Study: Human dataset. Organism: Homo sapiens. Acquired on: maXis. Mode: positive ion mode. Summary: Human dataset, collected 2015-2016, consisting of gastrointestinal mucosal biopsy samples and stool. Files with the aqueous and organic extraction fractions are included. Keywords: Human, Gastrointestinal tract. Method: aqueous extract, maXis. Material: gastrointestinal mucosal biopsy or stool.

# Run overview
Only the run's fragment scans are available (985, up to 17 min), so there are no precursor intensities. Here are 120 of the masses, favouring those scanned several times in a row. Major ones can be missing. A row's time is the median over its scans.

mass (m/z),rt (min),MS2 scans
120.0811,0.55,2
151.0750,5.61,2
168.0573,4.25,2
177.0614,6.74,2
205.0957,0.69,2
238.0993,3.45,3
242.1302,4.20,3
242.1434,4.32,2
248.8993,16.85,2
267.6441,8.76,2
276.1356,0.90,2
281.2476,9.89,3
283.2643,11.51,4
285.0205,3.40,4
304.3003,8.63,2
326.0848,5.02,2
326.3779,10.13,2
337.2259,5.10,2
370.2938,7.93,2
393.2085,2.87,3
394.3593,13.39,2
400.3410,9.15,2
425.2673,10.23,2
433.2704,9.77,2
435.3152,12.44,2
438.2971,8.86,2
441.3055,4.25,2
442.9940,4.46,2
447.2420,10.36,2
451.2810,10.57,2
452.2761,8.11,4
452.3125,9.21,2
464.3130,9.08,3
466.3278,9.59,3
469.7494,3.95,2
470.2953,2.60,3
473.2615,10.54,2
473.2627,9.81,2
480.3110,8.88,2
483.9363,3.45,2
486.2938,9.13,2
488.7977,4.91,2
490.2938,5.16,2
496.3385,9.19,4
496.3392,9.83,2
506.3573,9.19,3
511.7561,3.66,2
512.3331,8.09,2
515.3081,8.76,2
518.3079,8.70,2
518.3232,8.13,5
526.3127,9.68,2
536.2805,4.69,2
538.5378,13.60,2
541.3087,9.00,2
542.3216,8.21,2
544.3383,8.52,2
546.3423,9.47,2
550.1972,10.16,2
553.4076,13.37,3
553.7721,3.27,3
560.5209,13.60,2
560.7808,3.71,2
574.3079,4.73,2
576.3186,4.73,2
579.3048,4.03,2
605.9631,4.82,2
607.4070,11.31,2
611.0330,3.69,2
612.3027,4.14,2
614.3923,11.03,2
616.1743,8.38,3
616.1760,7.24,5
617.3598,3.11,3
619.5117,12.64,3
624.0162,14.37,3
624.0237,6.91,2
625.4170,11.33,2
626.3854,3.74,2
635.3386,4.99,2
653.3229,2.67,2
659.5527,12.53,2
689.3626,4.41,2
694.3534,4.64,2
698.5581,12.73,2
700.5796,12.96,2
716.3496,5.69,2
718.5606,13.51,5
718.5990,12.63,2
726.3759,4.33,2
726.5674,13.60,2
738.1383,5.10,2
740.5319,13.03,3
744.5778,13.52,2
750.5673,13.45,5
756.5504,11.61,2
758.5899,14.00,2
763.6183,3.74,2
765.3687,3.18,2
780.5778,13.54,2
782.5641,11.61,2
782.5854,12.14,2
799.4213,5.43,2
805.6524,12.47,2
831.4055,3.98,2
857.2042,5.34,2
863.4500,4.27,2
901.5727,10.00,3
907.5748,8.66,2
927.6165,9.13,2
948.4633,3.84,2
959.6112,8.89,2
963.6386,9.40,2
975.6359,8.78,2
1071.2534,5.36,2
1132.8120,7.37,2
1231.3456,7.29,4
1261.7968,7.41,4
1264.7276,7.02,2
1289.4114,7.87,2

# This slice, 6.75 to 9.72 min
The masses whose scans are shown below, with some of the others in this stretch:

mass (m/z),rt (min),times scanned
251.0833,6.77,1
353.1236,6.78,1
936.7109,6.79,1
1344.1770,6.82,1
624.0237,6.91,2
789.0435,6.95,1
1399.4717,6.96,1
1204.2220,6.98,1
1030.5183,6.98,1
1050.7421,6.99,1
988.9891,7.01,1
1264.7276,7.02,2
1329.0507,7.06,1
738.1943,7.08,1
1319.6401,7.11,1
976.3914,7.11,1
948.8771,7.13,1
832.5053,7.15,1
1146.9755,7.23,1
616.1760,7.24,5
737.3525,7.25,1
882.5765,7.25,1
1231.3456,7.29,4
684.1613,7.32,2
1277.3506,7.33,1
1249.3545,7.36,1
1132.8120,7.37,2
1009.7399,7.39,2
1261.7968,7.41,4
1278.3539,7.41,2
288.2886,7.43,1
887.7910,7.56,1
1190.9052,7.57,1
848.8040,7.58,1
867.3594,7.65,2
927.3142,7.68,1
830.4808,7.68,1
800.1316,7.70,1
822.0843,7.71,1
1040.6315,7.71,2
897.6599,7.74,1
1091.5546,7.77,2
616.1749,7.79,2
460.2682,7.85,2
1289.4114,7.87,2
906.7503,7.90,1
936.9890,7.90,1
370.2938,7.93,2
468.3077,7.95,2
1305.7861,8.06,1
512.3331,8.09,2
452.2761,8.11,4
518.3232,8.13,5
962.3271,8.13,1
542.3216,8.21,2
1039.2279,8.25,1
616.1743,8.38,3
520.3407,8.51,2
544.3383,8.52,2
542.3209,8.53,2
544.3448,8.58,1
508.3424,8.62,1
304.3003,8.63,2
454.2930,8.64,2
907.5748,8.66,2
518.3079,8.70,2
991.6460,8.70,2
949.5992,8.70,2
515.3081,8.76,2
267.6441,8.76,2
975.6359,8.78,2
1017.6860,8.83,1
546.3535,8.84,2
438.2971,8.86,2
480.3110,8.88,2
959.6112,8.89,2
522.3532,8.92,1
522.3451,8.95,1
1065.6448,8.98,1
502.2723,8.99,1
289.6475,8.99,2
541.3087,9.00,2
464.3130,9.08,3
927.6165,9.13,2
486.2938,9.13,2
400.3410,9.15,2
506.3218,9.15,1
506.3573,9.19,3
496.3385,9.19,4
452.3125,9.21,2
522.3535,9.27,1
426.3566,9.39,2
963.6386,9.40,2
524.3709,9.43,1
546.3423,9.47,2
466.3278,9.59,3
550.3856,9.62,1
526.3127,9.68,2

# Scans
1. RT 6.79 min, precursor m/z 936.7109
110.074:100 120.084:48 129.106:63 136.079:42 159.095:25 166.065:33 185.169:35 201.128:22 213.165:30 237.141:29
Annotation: Unknown.

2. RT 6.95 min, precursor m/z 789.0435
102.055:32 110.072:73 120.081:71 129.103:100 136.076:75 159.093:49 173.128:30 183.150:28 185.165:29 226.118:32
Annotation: By mass alone: 136.076 C8H10NO+, 102.055 C4H8NO2+. Often a marker: 136.076 (tyrosine immonium); isomers are possible.

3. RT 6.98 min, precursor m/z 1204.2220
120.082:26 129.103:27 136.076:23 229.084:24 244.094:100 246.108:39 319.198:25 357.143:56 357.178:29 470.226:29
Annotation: No confident match or formula.

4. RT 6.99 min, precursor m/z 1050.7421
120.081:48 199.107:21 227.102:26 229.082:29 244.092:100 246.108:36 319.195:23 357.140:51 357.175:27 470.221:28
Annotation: Unknown.

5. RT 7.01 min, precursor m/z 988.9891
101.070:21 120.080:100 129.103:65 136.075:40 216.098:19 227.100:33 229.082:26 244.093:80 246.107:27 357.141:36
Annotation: By mass alone: 101.070 C4H9N2O+.

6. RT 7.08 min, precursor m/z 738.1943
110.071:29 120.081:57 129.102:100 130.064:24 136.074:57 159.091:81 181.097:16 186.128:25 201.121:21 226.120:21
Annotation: Not annotated.

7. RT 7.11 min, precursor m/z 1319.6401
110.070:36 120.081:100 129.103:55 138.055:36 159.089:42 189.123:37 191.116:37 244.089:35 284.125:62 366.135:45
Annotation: No confident match or formula.

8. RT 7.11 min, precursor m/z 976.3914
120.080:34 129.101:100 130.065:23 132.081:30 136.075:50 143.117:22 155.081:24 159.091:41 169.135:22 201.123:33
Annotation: By mass alone: 159.091 C10H11N2+, 132.081 C9H10N+, 130.065 C9H8N+. Often a marker: 159.091 (tryptophan immonium), 130.065 (indole methylene); isomers are possible.

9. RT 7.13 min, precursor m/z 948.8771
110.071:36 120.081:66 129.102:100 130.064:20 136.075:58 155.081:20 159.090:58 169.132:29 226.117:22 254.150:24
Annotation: Unknown.

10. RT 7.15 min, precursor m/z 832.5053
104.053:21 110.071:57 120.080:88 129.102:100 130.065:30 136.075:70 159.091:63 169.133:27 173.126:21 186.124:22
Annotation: By mass alone: 130.065 C9H8N+. Often a marker: 130.065 (indole methylene); isomers are possible.

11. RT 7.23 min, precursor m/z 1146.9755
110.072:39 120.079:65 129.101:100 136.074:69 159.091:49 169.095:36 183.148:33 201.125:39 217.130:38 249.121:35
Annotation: By mass alone: 159.091 C10H11N2+. Often a marker: 159.091 (tryptophan immonium); isomers are possible.

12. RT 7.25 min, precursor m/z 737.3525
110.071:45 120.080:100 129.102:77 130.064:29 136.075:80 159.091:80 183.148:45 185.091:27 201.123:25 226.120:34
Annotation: Unassigned.

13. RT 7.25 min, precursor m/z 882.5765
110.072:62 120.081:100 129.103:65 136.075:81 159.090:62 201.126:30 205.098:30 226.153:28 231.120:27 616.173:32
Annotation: No annotation.

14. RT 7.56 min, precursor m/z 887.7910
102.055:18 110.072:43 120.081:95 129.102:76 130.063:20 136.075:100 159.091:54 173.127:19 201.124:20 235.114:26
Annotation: By mass alone: 159.091 C10H11N2+, 102.055 C4H8NO2+. Often a marker: 159.091 (tryptophan immonium); isomers are possible.

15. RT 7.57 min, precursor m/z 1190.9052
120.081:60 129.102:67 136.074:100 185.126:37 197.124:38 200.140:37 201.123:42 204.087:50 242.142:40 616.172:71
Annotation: Unknown.

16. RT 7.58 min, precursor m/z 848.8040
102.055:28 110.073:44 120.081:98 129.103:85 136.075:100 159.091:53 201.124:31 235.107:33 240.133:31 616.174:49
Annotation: By mass alone: 102.055 C4H8NO2+.

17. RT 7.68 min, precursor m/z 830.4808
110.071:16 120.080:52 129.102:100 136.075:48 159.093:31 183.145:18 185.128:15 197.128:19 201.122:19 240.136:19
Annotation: Unknown.

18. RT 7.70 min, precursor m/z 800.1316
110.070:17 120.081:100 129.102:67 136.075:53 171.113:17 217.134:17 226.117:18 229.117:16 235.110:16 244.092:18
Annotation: No annotation.

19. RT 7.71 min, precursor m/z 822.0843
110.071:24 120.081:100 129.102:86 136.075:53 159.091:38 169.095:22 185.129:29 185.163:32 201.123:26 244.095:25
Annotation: Unassigned.

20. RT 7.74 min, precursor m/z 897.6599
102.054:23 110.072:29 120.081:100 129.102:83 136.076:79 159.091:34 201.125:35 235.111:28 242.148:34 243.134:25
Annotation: By mass alone: 102.054 C4H8NO2+.

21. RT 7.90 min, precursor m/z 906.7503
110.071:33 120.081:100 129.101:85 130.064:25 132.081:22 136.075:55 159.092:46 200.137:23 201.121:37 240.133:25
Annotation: Ion formula probably C58H100NO6+. Estimated probability 0.54.

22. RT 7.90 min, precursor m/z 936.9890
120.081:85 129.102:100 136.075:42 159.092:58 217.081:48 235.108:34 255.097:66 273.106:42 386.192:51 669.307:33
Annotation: No annotation.

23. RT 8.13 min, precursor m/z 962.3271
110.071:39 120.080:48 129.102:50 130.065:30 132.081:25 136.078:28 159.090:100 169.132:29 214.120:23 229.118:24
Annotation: By mass alone: 132.081 C9H10N+, 130.065 C9H8N+. Often a marker: 130.065 (indole methylene); isomers are possible.

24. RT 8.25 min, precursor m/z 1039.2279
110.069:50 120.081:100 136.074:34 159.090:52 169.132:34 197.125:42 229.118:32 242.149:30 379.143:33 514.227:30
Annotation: Unassigned.

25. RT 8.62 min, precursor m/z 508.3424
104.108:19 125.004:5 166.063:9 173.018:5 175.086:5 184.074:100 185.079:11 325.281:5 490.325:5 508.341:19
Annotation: Ion formula probably C25H51NO7P+. Estimated probability 0.56.
Fragment ions: m/z 508.341 C25H51NO7P+ precursor; m/z 490.325 C25H49NO6P+ (loss of H2O); m/z 166.063 C5H13NO3P+; m/z 104.108 C5H14NO+

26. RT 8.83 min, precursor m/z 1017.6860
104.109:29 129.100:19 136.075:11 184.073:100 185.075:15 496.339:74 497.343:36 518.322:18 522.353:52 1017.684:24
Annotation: Not annotated.

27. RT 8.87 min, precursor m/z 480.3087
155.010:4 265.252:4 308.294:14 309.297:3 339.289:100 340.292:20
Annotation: Fragments are those of a lysophosphatidylethanolamine. Mass fits LPE 18:1, C23H46NO7P, as [M+H]+. Double-bond position and branching are not determined.
Fragment ions: m/z 339.289 C21H39O3+; m/z 308.294 C20H38NO+; m/z 265.252 C18H33O+; m/z 155.010 C3H8O5P+

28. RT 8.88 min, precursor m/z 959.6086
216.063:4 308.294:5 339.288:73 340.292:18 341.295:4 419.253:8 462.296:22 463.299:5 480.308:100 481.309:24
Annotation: Appears at about the same time as scan 27, and the two masses fit one molecule, C23H46NO7P, as [M+H]+ there and [2M+H]+ here. So this ion is probably C46H93N2O14P2+.
Fragment ions: m/z 339.288 C21H39O3+; m/z 308.294 C20H38NO+

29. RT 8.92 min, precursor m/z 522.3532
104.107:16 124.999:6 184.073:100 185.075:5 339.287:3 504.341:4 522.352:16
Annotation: Lipid: LPC 18:1 (C26H52NO7P, [M+H]+). Double-bond position and branching are not determined.
Fragment ions: m/z 522.352 C26H53NO7P+ precursor; m/z 184.073 C5H15NO4P+; m/z 124.999 C2H6O4P+; m/z 104.107 C5H14NO+

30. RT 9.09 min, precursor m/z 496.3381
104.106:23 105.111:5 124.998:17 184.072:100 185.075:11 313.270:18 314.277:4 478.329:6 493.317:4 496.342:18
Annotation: Fragments are those of a lysophosphatidylcholine. Mass fits LPC 16:0, C24H50NO7P, as [M+H]+. Branching and the place of the chain on the backbone are not determined.
Fragment ions: m/z 496.342 C24H51NO7P+ precursor; m/z 478.329 C24H49NO6P+ (loss of H2O); m/z 184.072 C5H15NO4P+; m/z 104.106 C5H14NO+

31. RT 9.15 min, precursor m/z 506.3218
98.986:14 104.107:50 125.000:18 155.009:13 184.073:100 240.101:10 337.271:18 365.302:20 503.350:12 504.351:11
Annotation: The ion is C25H49NO7P+. Estimated probability 0.98. Class: Glycerophospholipids.
Fragment ions: m/z 365.302 C23H41O3+; m/z 337.271 C21H37O3+; m/z 184.073 C5H15NO4P+; m/z 155.009 C3H8O5P+; m/z 125.000 C2H6O4P+; m/z 104.107 C5H14NO+

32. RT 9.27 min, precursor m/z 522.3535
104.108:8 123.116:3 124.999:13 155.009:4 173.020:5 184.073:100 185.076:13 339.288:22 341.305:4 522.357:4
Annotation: The ion is C26H53NO7P+. Estimated probability 1.00. Class: Glycerophospholipids.
Fragment ions: m/z 522.357 C26H53NO7P+ precursor; m/z 339.288 C21H39O3+; m/z 184.073 C5H15NO4P+; m/z 173.020 C3H10O6P+; m/z 124.999 C2H6O4P+

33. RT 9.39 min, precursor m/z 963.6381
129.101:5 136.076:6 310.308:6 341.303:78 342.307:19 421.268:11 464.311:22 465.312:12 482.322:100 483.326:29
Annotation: The ion is C46H97N2O14P2+. Estimated probability 0.95. Class: Glycerophospholipids.
Fragment ions: m/z 341.303 C21H41O3+; m/z 310.308 C20H40NO+; m/z 136.076 C8H10NO+

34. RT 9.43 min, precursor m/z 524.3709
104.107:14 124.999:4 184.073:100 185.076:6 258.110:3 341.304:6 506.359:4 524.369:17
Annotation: LPC 18:0, C26H54NO7P, [M+H]+; lysophosphatidylcholine by its class-specific fragments.
Fragment ions: m/z 524.369 C26H55NO7P+ precursor; m/z 506.359 C26H53NO6P+ (loss of H2O); m/z 341.304 C21H41O3+; m/z 184.073 C5H15NO4P+; m/z 124.999 C2H6O4P+; m/z 104.107 C5H14NO+

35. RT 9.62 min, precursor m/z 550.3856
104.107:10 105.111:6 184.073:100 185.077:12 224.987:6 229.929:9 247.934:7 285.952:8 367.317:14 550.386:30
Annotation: Fragments are those of a lysophosphatidylcholine. Mass fits LPC 20:1, C28H56NO7P, as [M+H]+. The chain is known only by its carbons and double bonds.
Fragment ions: m/z 550.386 C28H57NO7P+ precursor; m/z 367.317 C23H43O3+; m/z 184.073 C5H15NO4P+; m/z 104.107 C5H14NO+

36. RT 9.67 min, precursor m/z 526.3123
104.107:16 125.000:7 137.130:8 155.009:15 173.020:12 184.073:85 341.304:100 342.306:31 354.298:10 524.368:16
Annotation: Lipid LPS 18:0 (C24H48NO9P, [M+H]+); chains and positions are not fixed. Estimated probability 0.92.
Fragment ions: m/z 354.298 C21H40NO3+; m/z 341.304 C21H41O3+; m/z 184.073 C5H15NO4P+; m/z 173.020 C3H10O6P+; m/z 125.000 C2H6O4P+; m/z 104.107 C5H14NO+

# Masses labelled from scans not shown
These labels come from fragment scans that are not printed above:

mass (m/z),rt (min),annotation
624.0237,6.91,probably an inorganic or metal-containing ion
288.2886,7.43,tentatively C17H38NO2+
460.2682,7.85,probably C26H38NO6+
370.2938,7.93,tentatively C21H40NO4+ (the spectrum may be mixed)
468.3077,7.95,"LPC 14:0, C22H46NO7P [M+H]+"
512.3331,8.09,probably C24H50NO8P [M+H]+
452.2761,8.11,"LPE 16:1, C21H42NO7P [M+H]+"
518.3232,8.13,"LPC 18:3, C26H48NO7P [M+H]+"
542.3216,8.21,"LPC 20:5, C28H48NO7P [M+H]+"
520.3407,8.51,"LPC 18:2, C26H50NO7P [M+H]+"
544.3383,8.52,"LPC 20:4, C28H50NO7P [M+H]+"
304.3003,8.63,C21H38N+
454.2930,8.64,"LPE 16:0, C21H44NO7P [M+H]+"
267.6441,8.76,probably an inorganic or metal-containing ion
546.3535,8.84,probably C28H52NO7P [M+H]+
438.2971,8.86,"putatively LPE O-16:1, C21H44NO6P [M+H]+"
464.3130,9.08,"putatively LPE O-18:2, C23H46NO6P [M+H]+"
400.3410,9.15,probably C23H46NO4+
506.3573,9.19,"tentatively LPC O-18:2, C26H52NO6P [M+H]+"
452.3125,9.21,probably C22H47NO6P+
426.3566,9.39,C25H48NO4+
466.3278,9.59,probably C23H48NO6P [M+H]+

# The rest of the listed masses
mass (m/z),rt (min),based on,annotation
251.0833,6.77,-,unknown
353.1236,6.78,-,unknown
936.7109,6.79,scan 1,unknown
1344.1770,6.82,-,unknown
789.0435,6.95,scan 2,unknown
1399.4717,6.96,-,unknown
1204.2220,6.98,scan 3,unknown
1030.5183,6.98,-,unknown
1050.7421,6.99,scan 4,unknown
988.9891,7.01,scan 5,unknown
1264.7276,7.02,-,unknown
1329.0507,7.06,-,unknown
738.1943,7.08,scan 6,unknown
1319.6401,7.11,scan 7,unknown
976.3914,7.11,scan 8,unknown
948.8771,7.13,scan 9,unknown
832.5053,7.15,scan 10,unknown
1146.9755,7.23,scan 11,unknown
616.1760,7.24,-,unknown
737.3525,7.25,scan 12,unknown
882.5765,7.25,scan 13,unknown
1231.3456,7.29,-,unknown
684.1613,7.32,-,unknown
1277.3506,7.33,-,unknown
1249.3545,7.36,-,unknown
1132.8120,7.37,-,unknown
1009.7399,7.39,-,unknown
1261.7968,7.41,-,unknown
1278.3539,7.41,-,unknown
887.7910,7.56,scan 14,unknown
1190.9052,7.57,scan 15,unknown
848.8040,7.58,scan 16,unknown
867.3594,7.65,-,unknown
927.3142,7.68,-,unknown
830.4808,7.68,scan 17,unknown
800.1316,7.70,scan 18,unknown
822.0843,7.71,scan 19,unknown
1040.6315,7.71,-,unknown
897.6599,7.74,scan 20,unknown
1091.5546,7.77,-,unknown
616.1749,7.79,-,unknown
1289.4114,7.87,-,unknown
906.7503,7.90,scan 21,tentatively C58H100NO6+
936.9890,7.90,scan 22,unknown
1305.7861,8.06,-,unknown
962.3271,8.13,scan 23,unknown
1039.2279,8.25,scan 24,unknown
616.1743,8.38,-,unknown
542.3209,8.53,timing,probably [M+Na]+ of the molecule that gives 520.3407 (LPC 18:2)
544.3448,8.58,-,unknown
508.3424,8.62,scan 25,tentatively C25H51NO7P+
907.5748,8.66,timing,probably [2M+H]+ of the molecule that gives 454.2930 (LPE 16:0)
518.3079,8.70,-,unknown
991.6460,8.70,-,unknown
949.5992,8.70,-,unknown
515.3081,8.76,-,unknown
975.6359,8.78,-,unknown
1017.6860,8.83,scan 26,unknown
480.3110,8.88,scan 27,"LPE 18:1, C23H46NO7P [M+H]+"
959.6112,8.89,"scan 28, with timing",probably [2M+H]+ of the molecule that gives 480.3110 (LPE 18:1)
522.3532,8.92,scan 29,"LPC 18:1, C26H52NO7P [M+H]+"
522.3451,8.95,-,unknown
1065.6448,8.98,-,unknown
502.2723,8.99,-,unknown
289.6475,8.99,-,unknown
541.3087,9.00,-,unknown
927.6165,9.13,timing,probably [2M+H]+ of the molecule that gives 464.3130 (putatively LPE O-18:2)
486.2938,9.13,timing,probably [M+Na]+ of the molecule that gives 464.3130 (putatively LPE O-18:2)
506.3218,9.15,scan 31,C25H49NO7P+
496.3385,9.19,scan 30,"LPC 16:0, C24H50NO7P [M+H]+"
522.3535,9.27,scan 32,C26H53NO7P+
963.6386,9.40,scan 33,C46H97N2O14P2+
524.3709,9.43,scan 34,"LPC 18:0, C26H54NO7P [M+H]+"
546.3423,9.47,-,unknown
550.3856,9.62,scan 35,"LPC 20:1, C28H56NO7P [M+H]+"
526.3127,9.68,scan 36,"LPS 18:0, C24H48NO9P [M+H]+"

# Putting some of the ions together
- At 8.51 min, 2 masses probably come from one molecule, LPC 18:2 (C26H50NO7P): 520.3407 [M+H]+ and 542.3209 [M+Na]+.
- At 8.64 min, 2 masses probably come from one molecule, LPE 16:0 (C21H44NO7P): 454.2930 [M+H]+ and 907.5748 [2M+H]+.
- At 8.88 min, 2 masses probably come from one molecule, LPE 18:1 (C23H46NO7P): 480.3110 [M+H]+ and 959.6112 [2M+H]+.
- At 9.08 min, 3 masses probably come from one molecule, putatively LPE O-18:2 (C23H46NO6P): 464.3130 [M+H]+, 486.2938 [M+Na]+ and 927.6165 [2M+H]+.